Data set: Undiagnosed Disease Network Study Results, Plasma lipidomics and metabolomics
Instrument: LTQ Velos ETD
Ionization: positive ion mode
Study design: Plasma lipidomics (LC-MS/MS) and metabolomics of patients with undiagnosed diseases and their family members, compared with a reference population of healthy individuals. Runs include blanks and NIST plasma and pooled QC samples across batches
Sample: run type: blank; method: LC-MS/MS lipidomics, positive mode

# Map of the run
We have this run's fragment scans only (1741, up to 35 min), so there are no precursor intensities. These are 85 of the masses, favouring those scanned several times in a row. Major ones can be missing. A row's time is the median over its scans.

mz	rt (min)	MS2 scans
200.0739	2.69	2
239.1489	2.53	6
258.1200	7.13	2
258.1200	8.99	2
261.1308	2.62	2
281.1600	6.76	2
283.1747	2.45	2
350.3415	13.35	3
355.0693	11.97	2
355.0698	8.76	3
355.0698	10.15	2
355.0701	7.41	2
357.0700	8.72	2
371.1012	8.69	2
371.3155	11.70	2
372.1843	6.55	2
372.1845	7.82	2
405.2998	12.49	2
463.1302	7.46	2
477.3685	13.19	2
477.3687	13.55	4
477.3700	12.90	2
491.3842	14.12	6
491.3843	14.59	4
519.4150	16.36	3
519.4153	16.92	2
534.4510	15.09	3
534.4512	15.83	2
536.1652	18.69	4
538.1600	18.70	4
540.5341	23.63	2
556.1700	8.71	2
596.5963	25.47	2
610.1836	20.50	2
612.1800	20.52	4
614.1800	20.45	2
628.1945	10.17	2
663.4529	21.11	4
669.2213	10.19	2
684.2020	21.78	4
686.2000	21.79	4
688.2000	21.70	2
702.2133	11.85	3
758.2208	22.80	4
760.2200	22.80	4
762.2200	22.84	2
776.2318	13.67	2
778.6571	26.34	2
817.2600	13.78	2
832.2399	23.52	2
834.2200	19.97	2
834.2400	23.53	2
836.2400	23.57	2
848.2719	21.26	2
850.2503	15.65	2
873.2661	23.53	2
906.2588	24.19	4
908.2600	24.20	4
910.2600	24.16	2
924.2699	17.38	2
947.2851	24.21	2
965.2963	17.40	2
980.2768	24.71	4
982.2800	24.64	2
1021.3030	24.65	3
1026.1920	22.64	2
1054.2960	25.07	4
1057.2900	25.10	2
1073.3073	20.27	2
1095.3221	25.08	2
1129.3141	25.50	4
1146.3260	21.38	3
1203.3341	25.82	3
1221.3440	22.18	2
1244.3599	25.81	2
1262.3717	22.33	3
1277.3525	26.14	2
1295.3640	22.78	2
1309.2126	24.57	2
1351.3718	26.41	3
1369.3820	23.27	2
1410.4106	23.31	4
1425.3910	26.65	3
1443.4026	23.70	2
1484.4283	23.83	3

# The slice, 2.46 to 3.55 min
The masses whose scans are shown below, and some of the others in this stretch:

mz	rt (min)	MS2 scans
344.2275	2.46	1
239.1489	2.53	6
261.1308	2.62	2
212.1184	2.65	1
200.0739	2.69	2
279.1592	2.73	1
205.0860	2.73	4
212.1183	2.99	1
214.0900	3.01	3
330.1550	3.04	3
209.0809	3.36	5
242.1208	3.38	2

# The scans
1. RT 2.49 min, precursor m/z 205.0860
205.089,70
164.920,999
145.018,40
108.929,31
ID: Reads as inorganic or metal-containing ion. A better scan would help confirm this. Confidence 0.78.

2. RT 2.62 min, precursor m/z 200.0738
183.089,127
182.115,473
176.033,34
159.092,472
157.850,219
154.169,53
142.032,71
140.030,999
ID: Best ion formula, uncertain: C9H14NO2S+. Some main peaks are unassigned, so the spectrum may be mixed.

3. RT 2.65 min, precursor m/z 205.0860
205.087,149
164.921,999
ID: Reads as inorganic or metal-containing ion. A better scan would help confirm this. Confidence 0.77.

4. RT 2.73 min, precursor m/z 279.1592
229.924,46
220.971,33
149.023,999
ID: Ion C16H23O4+, likely [M+H]+ of C16H22O4; structure open. Confidence 0.91. Likely class: Benzene and substituted derivatives.
Peaks:
- 149.023 C8H5O3+

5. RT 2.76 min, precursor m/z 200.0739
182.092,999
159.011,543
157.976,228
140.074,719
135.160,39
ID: Best ion formula, uncertain: C9H14NO2S+. A better scan would help confirm this. Some main peaks are unassigned, so the spectrum may be mixed.

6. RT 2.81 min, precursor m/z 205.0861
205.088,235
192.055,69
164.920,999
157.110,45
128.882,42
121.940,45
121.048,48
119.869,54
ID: Best ion formula, uncertain: C12H13O3+. A better scan would help confirm this.

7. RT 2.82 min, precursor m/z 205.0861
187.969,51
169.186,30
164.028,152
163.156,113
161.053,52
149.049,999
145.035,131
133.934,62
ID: Best ion formula, uncertain: C12H13O3+. A better scan would help confirm this. Some main peaks are unassigned, so the spectrum may be mixed.

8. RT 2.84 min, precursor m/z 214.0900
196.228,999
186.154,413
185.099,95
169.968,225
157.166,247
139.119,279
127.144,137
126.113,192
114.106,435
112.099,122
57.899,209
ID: Best ion formula, uncertain: C10H16NO2S+. A better scan would help confirm this.

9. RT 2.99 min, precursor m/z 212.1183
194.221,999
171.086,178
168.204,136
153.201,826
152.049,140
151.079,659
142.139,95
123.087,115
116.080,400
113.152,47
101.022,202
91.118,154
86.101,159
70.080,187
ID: Best ion formula, uncertain: C13H14N3+. A better scan would help confirm this. Some main peaks are unassigned, so the spectrum may be mixed.

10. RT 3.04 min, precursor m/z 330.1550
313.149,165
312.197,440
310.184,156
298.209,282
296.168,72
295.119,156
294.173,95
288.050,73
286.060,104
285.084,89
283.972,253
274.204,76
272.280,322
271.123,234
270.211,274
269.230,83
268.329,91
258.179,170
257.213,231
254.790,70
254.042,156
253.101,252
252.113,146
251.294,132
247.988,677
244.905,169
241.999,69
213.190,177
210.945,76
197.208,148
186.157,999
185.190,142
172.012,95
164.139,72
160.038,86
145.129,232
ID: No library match. No confident formula. Neutral losses: H2O + NH3 to 295.119. Small ions: 164.139 C6H18N3O2+.

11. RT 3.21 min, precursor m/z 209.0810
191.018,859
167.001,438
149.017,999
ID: Best ion formula, uncertain: C11H13O4+. A better scan would help confirm this. Some main peaks are unassigned, so the spectrum may be mixed.

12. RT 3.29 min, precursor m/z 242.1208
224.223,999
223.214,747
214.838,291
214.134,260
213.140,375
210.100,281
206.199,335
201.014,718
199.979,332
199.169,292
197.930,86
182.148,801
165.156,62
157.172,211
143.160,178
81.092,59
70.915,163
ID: Best ion formula, uncertain: C12H20NO2S+. A better scan would help confirm this. Some main peaks are unassigned, so the spectrum may be mixed.

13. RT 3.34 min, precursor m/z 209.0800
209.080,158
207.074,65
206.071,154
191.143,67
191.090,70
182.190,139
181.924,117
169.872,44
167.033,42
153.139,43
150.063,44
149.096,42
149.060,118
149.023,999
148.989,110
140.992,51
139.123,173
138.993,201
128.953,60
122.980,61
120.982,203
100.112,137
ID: Best ion formula, uncertain: C11H13O4+.

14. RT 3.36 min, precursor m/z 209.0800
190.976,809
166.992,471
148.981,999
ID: Best ion formula, uncertain: C11H13O4+. A better scan would help confirm this. Some main peaks are unassigned, so the spectrum may be mixed.

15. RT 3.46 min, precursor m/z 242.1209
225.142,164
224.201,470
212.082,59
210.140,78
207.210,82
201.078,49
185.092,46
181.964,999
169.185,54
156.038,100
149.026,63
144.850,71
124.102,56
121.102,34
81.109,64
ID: Best ion formula, uncertain: C12H20NO2S+. A better scan would help confirm this. Some main peaks are unassigned, so the spectrum may be mixed.

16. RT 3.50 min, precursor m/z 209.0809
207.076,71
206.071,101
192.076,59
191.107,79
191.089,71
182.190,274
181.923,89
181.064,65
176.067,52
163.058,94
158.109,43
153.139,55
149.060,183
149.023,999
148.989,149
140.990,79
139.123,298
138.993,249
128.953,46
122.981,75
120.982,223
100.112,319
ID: Best ion formula, uncertain: C11H13O4+.

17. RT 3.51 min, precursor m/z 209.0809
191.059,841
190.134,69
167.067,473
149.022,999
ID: Best ion formula, uncertain: C11H13O4+. Some main peaks are unassigned, so the spectrum may be mixed.

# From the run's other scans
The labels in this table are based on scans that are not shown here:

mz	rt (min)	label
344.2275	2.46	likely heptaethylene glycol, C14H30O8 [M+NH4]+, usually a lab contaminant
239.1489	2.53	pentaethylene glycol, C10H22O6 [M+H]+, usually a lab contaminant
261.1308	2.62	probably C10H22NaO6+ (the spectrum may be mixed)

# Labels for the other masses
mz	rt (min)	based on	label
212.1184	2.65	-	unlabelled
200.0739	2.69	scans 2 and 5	tentatively C9H14NO2S+ (the spectrum may be mixed)
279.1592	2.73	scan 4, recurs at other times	probably C16H22O4 [M+H]+ (perhaps background, or a peak's tail)
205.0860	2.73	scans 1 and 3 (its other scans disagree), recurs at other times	probably an inorganic or metal-containing ion (perhaps background, or a peak's tail)
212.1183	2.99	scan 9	tentatively C13H14N3+ (the spectrum may be mixed)
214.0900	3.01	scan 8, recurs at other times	tentatively C10H16NO2S+ (perhaps background, or a peak's tail)
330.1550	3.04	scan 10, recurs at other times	unlabelled (perhaps background, or a peak's tail)
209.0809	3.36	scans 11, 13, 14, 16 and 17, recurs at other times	tentatively C11H13O4+ (the spectrum may be mixed) (perhaps background, or a peak's tail)
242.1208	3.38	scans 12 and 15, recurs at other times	tentatively C12H20NO2S+ (the spectrum may be mixed) (perhaps background, or a peak's tail)